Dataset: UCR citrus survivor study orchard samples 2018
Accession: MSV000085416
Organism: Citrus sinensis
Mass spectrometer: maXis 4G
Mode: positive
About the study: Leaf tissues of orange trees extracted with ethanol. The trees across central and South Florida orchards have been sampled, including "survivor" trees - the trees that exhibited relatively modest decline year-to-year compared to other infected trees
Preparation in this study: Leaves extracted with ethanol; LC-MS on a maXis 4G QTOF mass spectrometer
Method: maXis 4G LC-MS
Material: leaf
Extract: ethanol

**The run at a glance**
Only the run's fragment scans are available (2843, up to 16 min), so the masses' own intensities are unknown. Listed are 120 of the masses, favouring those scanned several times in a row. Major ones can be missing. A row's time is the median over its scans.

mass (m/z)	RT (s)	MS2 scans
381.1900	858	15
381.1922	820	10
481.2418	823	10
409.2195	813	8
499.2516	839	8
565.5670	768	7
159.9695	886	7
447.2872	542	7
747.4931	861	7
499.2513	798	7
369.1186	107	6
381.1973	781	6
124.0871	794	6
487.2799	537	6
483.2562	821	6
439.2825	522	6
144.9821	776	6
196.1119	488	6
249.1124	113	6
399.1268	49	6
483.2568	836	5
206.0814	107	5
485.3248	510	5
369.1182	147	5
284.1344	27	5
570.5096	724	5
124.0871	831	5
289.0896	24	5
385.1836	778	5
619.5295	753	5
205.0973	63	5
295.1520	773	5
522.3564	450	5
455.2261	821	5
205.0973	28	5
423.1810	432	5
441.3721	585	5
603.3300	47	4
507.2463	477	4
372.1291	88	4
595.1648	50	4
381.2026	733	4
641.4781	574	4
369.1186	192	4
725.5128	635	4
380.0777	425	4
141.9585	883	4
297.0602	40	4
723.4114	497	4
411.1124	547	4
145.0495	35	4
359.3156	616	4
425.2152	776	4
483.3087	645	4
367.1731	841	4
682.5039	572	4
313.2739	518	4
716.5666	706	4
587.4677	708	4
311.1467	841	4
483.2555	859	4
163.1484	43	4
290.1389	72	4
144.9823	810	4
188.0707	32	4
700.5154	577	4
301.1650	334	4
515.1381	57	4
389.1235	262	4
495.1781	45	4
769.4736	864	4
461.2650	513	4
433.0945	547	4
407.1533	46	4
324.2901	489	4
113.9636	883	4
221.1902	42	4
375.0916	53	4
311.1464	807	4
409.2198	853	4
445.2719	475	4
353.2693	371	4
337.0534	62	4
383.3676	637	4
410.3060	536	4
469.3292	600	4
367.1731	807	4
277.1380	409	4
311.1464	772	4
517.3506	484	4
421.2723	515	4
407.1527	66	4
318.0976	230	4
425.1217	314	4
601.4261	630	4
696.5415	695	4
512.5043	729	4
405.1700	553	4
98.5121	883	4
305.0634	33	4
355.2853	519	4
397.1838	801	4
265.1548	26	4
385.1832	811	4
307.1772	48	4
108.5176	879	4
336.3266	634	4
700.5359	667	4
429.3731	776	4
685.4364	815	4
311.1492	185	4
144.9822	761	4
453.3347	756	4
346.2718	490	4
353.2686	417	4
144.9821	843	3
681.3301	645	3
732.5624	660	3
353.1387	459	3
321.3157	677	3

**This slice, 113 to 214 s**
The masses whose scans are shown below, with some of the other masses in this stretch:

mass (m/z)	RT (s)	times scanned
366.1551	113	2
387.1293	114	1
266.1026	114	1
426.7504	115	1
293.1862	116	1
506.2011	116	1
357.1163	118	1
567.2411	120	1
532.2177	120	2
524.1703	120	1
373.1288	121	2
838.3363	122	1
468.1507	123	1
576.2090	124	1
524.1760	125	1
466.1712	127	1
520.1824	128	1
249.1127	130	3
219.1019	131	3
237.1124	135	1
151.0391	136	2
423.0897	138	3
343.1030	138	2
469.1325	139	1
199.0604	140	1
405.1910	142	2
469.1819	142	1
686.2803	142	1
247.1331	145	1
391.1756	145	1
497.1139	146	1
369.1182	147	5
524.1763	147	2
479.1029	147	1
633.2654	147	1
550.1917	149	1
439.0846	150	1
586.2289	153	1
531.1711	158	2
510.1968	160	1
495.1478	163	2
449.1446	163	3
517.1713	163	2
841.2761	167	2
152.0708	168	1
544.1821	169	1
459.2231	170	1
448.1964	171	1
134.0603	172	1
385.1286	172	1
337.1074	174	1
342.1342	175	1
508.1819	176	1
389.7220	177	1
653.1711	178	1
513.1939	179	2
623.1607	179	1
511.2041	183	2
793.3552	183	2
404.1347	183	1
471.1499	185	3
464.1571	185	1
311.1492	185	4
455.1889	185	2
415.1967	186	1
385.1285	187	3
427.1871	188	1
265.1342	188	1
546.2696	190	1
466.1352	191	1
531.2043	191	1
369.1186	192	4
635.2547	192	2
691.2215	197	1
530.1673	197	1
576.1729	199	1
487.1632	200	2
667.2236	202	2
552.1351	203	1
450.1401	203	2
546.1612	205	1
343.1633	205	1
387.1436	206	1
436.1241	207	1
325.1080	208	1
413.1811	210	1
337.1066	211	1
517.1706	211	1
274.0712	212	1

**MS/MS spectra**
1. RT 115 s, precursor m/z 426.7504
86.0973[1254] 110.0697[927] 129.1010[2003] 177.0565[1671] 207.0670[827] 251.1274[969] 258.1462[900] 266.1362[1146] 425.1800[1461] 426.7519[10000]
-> No confident match or formula.

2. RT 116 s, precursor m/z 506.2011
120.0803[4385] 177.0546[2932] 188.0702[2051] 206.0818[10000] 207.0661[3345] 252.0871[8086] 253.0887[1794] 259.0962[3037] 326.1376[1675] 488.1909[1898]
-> Ion formula probably C25H32NO10+. Estimated probability 0.61.
Peak formulas, by exact mass:
  488.1909: C25H30NO9+ (H2O lost)
  326.1376: C19H20NO4+ (C6H12O6 lost)
  259.0962: C15H15O4+
  252.0871: C12H14NO5+
  207.0661: C11H11O4+
  206.0818: C11H12NO3+
  188.0702: C11H10NO2+
  177.0546: C10H9O3+
  120.0803: C8H10N+

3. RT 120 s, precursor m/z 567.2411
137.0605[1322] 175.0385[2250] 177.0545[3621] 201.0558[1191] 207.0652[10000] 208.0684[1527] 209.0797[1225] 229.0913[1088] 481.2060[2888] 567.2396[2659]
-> Low-mass fragments fit 137.0605 C8H9O2+.

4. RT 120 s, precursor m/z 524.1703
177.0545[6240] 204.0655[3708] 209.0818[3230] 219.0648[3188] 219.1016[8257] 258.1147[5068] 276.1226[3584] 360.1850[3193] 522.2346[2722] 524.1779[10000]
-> No confident match or formula.

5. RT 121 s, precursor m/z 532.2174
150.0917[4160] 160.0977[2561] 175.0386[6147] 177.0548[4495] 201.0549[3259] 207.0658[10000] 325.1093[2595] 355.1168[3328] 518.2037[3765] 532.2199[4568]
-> Low-mass fragments fit 150.0917 C9H12NO+.

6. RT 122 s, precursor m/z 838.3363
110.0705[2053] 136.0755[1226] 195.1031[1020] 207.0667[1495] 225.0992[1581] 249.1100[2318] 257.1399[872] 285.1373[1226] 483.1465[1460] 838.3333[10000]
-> Low-mass fragments fit 110.0705 C5H8N3+.

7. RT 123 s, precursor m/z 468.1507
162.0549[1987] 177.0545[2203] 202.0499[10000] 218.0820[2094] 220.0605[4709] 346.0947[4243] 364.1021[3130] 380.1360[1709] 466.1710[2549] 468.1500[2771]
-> Candidate ion formulas, none certain: C18H28N3NaO8P+, score 0.14.

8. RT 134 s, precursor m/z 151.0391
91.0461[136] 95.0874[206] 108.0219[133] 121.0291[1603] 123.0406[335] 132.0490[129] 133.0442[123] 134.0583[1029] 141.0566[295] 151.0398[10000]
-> C8H7O3+; most likely C8H6O3 as [M+H]+. No structure assigned.

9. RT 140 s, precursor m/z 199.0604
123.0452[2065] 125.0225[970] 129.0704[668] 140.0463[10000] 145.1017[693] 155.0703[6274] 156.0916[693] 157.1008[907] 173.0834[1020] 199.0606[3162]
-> Ion formula probably C9H11O5+. This ion alone may not settle the call. Estimated probability 0.70.
Peak formulas, by exact mass:
  199.0606: C9H11O5+ precursor
  155.0703: C8H11O3+ (CO2 lost)
  140.0463: C7H8O3+•
  125.0225: C6H5O3+ (C3H6O2 lost)

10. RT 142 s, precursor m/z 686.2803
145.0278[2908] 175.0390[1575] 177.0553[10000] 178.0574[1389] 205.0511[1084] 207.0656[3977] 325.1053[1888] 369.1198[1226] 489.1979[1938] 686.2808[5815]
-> Ion formula probably C35H44NO13+. Estimated probability 0.86.
Peak formulas, by exact mass:
  686.2808: C35H44NO13+ precursor
  489.1979: C22H33O12+ (C13H11NO lost)
  369.1198: C17H21O9+
  207.0656: C11H11O4+
  177.0553: C10H9O3+
  175.0390: C10H7O3+
  145.0278: C9H5O2+

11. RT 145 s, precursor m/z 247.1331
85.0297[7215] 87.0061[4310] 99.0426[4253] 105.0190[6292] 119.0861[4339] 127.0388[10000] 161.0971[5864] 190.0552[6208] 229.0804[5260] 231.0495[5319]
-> The ion is C15H19O3+.

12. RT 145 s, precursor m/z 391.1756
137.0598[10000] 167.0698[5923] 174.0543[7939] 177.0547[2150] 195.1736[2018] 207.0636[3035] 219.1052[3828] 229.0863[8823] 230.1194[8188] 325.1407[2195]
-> Not annotated.

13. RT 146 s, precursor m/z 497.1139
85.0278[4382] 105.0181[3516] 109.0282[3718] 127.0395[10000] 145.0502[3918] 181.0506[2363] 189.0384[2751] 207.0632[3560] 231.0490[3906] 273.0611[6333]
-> Ion formula probably C18H25O16+. Estimated probability 0.77.
Peak formulas, by exact mass:
  273.0611: C11H13O8+
  231.0490: C9H11O7+
  189.0384: C7H9O6+
  145.0502: C6H9O4+
  127.0395: C6H7O3+
  109.0282: C6H5O2+
  105.0181: C3H5O4+
  85.0278: C4H5O2+

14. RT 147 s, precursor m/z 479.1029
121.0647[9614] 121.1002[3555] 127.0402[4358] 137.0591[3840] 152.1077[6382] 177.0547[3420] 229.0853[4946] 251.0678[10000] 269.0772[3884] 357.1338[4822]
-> Low-mass fragments fit 152.1077 C9H14NO+, 121.0647 C8H9O+.

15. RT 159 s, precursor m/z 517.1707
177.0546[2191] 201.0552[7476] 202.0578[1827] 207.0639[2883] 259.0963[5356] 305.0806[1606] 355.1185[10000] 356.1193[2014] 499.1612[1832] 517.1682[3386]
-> The ion is C26H29O11+. Estimated probability 0.98.
Peak formulas, by exact mass:
  517.1682: C26H29O11+ precursor
  499.1612: C26H27O10+ (H2O lost)
  355.1185: C20H19O6+ (C6H10O5 lost)
  305.0806: C19H13O4+
  259.0963: C15H15O4+
  201.0552: C12H9O3+
  177.0546: C10H9O3+

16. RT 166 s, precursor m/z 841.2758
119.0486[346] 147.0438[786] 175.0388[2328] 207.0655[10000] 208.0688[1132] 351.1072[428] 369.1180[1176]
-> The ion is C38H49O21+. Estimated probability 0.95.
Peak formulas, by exact mass:
  369.1180: C17H21O9+
  351.1072: C17H19O8+
  207.0655: C11H11O4+
  175.0388: C10H7O3+
  147.0438: C9H7O2+

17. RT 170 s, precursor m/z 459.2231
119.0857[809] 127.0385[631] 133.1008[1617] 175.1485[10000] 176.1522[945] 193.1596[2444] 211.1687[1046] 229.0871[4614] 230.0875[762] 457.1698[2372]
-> C22H35O10+; most likely C22H34O10 as [M+H]+. No structure assigned. Estimated probability 0.93.
Peak formulas, by exact mass:
  211.1687: C13H23O2+
  193.1596: C13H21O+
  175.1485: C13H19+
  133.1008: C10H13+
  127.0385: C6H7O3+
  119.0857: C9H11+

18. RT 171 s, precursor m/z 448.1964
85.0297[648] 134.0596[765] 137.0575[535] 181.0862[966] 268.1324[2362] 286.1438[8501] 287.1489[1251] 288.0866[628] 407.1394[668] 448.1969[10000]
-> C23H30NO8+; most likely C23H29NO8 as [M+H]+. No structure assigned. Estimated probability 0.72.
Peak formulas, by exact mass:
  448.1969: C23H30NO8+ precursor
  288.0866: C15H14NO5+ (C8H16O3 lost)
  286.1438: C17H20NO3+ (C6H10O5 lost)
  268.1324: C17H18NO2+ (C6H12O6 lost)
  181.0862: C10H13O3+
  134.0596: C8H8NO+

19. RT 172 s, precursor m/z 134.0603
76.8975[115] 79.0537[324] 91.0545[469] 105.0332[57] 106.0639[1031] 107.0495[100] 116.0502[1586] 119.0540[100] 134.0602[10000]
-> The ion is C8H8NO+. Estimated probability 1.00.
Peak formulas, by exact mass:
  134.0602: C8H8NO+ precursor
  116.0502: C8H6N+ (H2O lost)
  107.0495: C7H7O+ (HCN lost)
  91.0545: C7H7+ (HNCO lost)
  79.0537: C6H7+ (C2HNO lost)

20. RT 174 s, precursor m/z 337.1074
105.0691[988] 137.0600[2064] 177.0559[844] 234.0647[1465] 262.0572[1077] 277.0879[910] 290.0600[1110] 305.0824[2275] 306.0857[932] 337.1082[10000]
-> The ion is C20H17O5+.

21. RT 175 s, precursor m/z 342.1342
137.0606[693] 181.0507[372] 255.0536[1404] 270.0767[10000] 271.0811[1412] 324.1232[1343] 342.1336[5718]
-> C19H20NO5+; most likely C19H19NO5 as [M+H]+. No structure assigned. Estimated probability 0.91.
Peak formulas, by exact mass:
  342.1336: C19H20NO5+ precursor
  324.1232: C19H18NO4+ (H2O lost)
  270.0767: C15H12NO4+ (C4H8O lost)
  255.0536: C14H9NO4+•
  137.0606: C8H9O2+

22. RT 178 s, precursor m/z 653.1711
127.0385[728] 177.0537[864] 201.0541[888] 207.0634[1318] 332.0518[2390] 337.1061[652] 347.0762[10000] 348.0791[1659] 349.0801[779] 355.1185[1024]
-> C29H33O17+; most likely C29H32O17 as [M+H]+. No structure assigned. Estimated probability 0.91.
Peak formulas, by exact mass:
  355.1185: C20H19O6+
  347.0762: C17H15O8+
  337.1061: C20H17O5+
  332.0518: C16H12O8+•
  201.0541: C12H9O3+
  177.0537: C10H9O3+
  127.0385: C6H7O3+
Ranked candidates for C29H32O17 [M+H]+:
  COc1cc(-c2oc3c(OC)c(O)cc(O)c3c(=O)c2OC2OC(COC(=O)CC(C)(O)CC(=O)O)C(O)C(O)C2O)ccc1O, p=29%
  COc1cc(-c2oc3cc(O)c(OC)c(O)c3c(=O)c2OC2OC(COC(=O)CC(C)(O)CC(=O)O)C(O)C(O)C2O)ccc1O (in silico), p=7%
  none of these, p=64%

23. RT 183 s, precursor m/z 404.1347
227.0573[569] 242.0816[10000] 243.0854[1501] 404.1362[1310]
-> C20H22NO8+; most likely C20H21NO8 as [M+H]+. No structure assigned. Estimated probability 0.98. Class: Quinolines and derivatives.
Peak formulas, by exact mass:
  404.1362: C20H22NO8+ precursor
  242.0816: C14H12NO3+ (C6H10O5 lost)
Ranked candidates for C20H21NO8 [M+H]+:
  Cn1c2ccccc2c(=O)c2c(O)cc(OC3OC(CO)C(O)C(O)C3O)cc21 (in silico), p=15%
  CC1OC2=CC(=O)C=CC2=Nc2ccc(OC3OC(CO)C(O)C(O)C3O)cc21, p=8%
  none of these, p=77%

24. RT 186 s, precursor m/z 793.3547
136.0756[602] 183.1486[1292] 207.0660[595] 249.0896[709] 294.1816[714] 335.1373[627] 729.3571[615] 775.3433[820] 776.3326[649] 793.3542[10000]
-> Mass differences fit H2O to 775.3433. Low-mass fragments fit 136.0756 C8H10NO+.

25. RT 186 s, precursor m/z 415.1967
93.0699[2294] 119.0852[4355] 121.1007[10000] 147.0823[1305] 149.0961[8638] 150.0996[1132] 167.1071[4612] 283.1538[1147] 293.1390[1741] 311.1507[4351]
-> The ion is C20H31O9+. Estimated probability 0.99.
Peak formulas, by exact mass:
  293.1390: C16H21O5+ (C4H10O4 lost)
  283.1538: C15H23O5+ (C5H8O4 lost)
  167.1071: C10H15O2+
  149.0961: C10H13O+
  121.1007: C9H13+
  119.0852: C9H11+
  93.0699: C7H9+

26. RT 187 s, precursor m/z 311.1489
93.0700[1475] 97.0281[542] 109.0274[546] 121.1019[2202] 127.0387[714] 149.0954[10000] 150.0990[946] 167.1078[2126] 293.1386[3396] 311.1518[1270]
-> The ion is C16H23O6+. Estimated probability 1.00.
Peak formulas, by exact mass:
  311.1518: C16H23O6+ precursor
  293.1386: C16H21O5+ (H2O lost)
  149.0954: C10H13O+ (C6H10O5 lost)
  127.0387: C6H7O3+ (C10H16O3 lost)
  121.1019: C9H13+ (C7H10O6 lost)
  97.0281: C5H5O2+
  93.0700: C7H9+

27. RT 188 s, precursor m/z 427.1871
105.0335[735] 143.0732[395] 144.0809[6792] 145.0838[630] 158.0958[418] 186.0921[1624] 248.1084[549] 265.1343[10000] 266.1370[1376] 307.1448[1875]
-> C23H27N2O6+; most likely C23H26N2O6 as [M+H]+. No structure assigned. Estimated probability 0.96.
Peak formulas, by exact mass:
  307.1448: C19H19N2O2+ (C4H8O4 lost)
  265.1343: C17H17N2O+ (C6H10O5 lost)
  186.0921: C12H12NO+
  158.0958: C11H12N+
  144.0809: C10H10N+
  105.0335: C7H5O+
Ranked candidates for C23H26N2O6 [M+H]+:
  O=C(NCCc1cn(C2OC(CO)C(O)C(O)C2O)c2ccccc12)c1ccccc1 (in silico), p=23%
  none of these, p=77%

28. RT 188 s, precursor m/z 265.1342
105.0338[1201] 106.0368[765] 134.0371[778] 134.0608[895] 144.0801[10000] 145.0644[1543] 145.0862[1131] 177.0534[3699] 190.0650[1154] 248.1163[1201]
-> Ion formula probably C17H17N2O+. Estimated probability 0.56.
Peak formulas, by exact mass:
  190.0650: C14H8N+ (C3H9NO lost)
  145.0644: C10H9O+ (C7H8N2 lost)
  144.0801: C10H10N+ (C7H7NO lost)
  134.0608: C8H8NO+ (C9H9N lost)
  105.0338: C7H5O+ (C10H12N2 lost)

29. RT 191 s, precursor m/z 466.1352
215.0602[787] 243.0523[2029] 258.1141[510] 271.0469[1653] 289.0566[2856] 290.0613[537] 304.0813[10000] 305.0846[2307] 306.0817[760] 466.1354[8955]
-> C21H24NO11+; most likely C21H23NO11 as [M+H]+. No structure assigned. Estimated probability 0.96. Class: Quinolines and derivatives.
Peak formulas, by exact mass:
  466.1354: C21H24NO11+ precursor
  306.0817: C11H16NO9+ (C10H8O2 lost)
  304.0813: C15H14NO6+ (C6H10O5 lost)
  289.0566: C11H13O9+ (C10H11NO2 lost)
  271.0469: C14H9NO5+•
  243.0523: C13H9NO4+•

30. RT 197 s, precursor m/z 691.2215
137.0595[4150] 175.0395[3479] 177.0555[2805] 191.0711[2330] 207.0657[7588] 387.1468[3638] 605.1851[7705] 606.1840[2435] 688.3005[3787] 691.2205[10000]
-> Ion formula probably C31H40NaO16+. Estimated probability 0.84.
Peak formulas, by exact mass:
  691.2205: C31H40NaO16+ precursor
  207.0657: C11H11O4+
  191.0711: C11H11O3+
  177.0555: C10H9O3+
  175.0395: C10H7O3+
  137.0595: C8H9O2+

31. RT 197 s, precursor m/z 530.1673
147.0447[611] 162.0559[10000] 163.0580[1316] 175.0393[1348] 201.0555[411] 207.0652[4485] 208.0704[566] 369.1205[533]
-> C26H28NO11+; most likely C26H27NO11 as [M+H]+. No structure assigned. Estimated probability 0.97.
Peak formulas, by exact mass:
  207.0652: C11H11O4+
  201.0555: C12H9O3+
  175.0393: C10H7O3+
  162.0559: C9H8NO2+
  147.0447: C9H7O2+

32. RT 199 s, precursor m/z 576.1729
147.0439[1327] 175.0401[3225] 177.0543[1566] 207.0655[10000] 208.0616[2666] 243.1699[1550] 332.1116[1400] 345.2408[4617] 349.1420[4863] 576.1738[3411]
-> C27H30NO13+; most likely C27H29NO13 as [M+H]+. No structure assigned. This scan alone may not settle the call. Estimated probability 0.80.
Peak formulas, by exact mass:
  576.1738: C27H30NO13+ precursor
  349.1420: C22H21O4+
  332.1116: C17H18NO6+
  207.0655: C11H11O4+
  177.0543: C10H9O3+
  147.0439: C9H7O2+

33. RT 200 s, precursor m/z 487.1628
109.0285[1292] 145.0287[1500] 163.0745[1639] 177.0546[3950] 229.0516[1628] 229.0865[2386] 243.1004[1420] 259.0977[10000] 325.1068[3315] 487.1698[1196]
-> Candidate ion formulas, none certain: C23H24FN4O7+, score 0.17. Low-mass fragments fit 109.0285 C6H5O2+.

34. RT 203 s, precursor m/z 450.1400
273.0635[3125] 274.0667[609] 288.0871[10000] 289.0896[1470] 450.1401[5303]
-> C21H24NO10+; most likely C21H23NO10 as [M+H]+. No structure assigned. Estimated probability 0.93.
Peak formulas, by exact mass:
  450.1401: C21H24NO10+ precursor
  288.0871: C15H14NO5+ (C6H10O5 lost)
  273.0635: C14H11NO5+•

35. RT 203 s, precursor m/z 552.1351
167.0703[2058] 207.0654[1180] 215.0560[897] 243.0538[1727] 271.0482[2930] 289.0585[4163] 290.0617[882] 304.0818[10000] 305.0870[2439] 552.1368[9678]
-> C24H26NO14+; most likely C24H25NO14 as [M+H]+. No structure assigned. Estimated probability 0.71.
Peak formulas, by exact mass:
  552.1368: C24H26NO14+ precursor
  304.0818: C15H14NO6+
  289.0585: C14H11NO6+•
  271.0482: C14H9NO5+•
  215.0560: C9H11O6+
  207.0654: C11H11O4+
  167.0703: C9H11O3+

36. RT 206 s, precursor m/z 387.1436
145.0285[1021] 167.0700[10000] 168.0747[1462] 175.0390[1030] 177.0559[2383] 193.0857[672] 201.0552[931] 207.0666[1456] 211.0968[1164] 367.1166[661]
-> C21H23O7+; most likely C21H22O7 as [M+H]+. No structure assigned. Estimated probability 0.76.
Peak formulas, by exact mass:
  211.0968: C11H15O4+ (C10H8O3 lost)
  201.0552: C12H9O3+ (C9H14O4 lost)
  193.0857: C11H13O3+ (C10H10O4 lost)
  175.0390: C10H7O3+
  167.0700: C9H11O3+
  145.0285: C9H5O2+

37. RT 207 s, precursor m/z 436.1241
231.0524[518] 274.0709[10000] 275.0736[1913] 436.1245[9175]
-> C20H22NO10+; most likely C20H21NO10 as [M+H]+. No structure assigned. Estimated probability 0.92.
Peak formulas, by exact mass:
  436.1245: C20H22NO10+ precursor
  274.0709: C14H12NO5+ (C6H10O5 lost)

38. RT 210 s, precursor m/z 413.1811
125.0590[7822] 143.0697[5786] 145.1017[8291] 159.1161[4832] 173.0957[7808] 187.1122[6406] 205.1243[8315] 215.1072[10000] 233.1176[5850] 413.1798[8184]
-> The ion is C20H29O9+. Estimated probability 1.00.
Peak formulas, by exact mass:
  413.1798: C20H29O9+ precursor
  233.1176: C14H17O3+ (C6H12O6 lost)
  215.1072: C14H15O2+ (C6H14O7 lost)
  187.1122: C13H15O+
  173.0957: C12H13O+
  159.1161: C12H15+
  145.1017: C11H13+
  143.0697: C7H11O3+
  125.0590: C7H9O2+

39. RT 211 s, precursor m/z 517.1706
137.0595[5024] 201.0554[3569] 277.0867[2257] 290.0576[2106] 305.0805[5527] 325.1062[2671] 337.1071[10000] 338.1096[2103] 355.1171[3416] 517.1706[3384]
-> The ion is C26H29O11+. Estimated probability 0.99.
Peak formulas, by exact mass:
  517.1706: C26H29O11+ precursor
  355.1171: C20H19O6+ (C6H10O5 lost)
  337.1071: C20H17O5+ (C6H12O6 lost)
  325.1062: C19H17O5+ (C7H12O6 lost)
  305.0805: C19H13O4+
  290.0576: C18H10O4+•
  277.0867: C18H13O3+
  201.0554: C12H9O3+
  137.0595: C8H9O2+

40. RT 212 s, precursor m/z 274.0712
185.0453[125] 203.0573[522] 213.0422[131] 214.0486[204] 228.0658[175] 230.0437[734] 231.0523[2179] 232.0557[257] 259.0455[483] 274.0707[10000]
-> C14H12NO5+; most likely C14H11NO5 as [M+H]+. No structure assigned. Estimated probability 0.97.
Peak formulas, by exact mass:
  274.0707: C14H12NO5+ precursor
  231.0523: C12H9NO4+•
  230.0437: C12H8NO4+ (C2H4O lost)
  228.0658: C13H10NO3+ (CH2O2 lost)
  203.0573: C11H9NO3+•
  185.0453: C8H9O5+ (C6H3N lost)

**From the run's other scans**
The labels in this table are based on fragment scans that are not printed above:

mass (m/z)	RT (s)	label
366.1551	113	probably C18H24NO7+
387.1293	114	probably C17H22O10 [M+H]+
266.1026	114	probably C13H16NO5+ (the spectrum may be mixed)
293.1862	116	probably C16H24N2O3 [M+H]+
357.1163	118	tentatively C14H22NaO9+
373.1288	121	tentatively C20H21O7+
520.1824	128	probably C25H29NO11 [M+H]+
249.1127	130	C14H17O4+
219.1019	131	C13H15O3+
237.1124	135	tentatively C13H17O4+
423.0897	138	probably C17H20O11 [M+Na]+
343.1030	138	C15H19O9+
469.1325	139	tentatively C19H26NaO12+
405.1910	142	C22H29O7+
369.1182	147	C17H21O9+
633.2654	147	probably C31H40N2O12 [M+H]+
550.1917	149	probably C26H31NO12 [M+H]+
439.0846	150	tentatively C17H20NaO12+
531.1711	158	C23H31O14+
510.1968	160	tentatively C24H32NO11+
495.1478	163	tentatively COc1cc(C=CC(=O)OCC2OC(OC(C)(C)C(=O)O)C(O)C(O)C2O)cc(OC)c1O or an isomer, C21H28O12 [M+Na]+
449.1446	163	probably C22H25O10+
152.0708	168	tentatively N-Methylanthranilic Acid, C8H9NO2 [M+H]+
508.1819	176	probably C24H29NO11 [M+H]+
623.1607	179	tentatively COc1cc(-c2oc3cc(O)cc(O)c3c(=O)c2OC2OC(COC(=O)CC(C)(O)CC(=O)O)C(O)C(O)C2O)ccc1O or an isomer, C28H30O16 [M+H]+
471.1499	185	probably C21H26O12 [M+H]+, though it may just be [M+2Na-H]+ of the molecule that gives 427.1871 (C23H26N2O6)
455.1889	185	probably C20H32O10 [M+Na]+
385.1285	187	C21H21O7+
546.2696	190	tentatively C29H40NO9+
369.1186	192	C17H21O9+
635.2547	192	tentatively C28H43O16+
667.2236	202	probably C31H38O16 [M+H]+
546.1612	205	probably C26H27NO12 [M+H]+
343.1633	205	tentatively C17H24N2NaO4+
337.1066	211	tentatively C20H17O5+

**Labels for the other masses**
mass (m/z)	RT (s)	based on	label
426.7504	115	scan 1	unassigned
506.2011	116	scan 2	tentatively C25H32NO10+
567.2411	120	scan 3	unassigned
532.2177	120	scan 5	unassigned
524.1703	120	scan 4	unassigned
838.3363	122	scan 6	unassigned
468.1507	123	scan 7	unassigned
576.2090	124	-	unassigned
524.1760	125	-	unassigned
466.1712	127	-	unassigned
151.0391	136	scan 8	probably C8H6O3 [M+H]+
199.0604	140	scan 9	tentatively C9H11O5+
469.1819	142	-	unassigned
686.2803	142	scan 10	tentatively C35H44NO13+
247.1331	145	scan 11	probably C15H19O3+
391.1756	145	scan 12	unassigned
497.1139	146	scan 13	tentatively C18H25O16+
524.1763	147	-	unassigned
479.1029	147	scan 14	unassigned
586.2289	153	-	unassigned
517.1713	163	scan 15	C26H29O11+
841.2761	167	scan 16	C38H49O21+
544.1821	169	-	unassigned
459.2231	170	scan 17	probably C22H34O10 [M+H]+
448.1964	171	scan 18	probably C23H29NO8 [M+H]+
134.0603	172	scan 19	C8H8NO+
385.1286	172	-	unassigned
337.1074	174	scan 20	probably C20H17O5+
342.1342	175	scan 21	probably C19H19NO5 [M+H]+
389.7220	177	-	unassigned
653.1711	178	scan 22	probably C29H32O17 [M+H]+
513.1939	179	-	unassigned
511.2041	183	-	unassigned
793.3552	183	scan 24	unassigned
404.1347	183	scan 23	probably C20H21NO8 [M+H]+
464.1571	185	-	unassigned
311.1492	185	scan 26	C16H23O6+
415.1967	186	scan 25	C20H31O9+
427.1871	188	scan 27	probably C23H26N2O6 [M+H]+
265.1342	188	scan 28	tentatively C17H17N2O+
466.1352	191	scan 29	probably C21H23NO11 [M+H]+
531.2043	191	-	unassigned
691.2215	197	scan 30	tentatively C31H40NaO16+
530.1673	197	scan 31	probably C26H27NO11 [M+H]+
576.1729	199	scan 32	probably C27H29NO13 [M+H]+
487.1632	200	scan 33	unassigned
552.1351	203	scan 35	probably C24H25NO14 [M+H]+
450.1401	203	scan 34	probably C21H23NO10 [M+H]+
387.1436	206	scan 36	probably C21H22O7 [M+H]+
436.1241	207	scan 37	probably C20H21NO10 [M+H]+
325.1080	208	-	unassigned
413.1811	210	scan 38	C20H29O9+
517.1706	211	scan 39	C26H29O11+
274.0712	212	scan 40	probably C14H11NO5 [M+H]+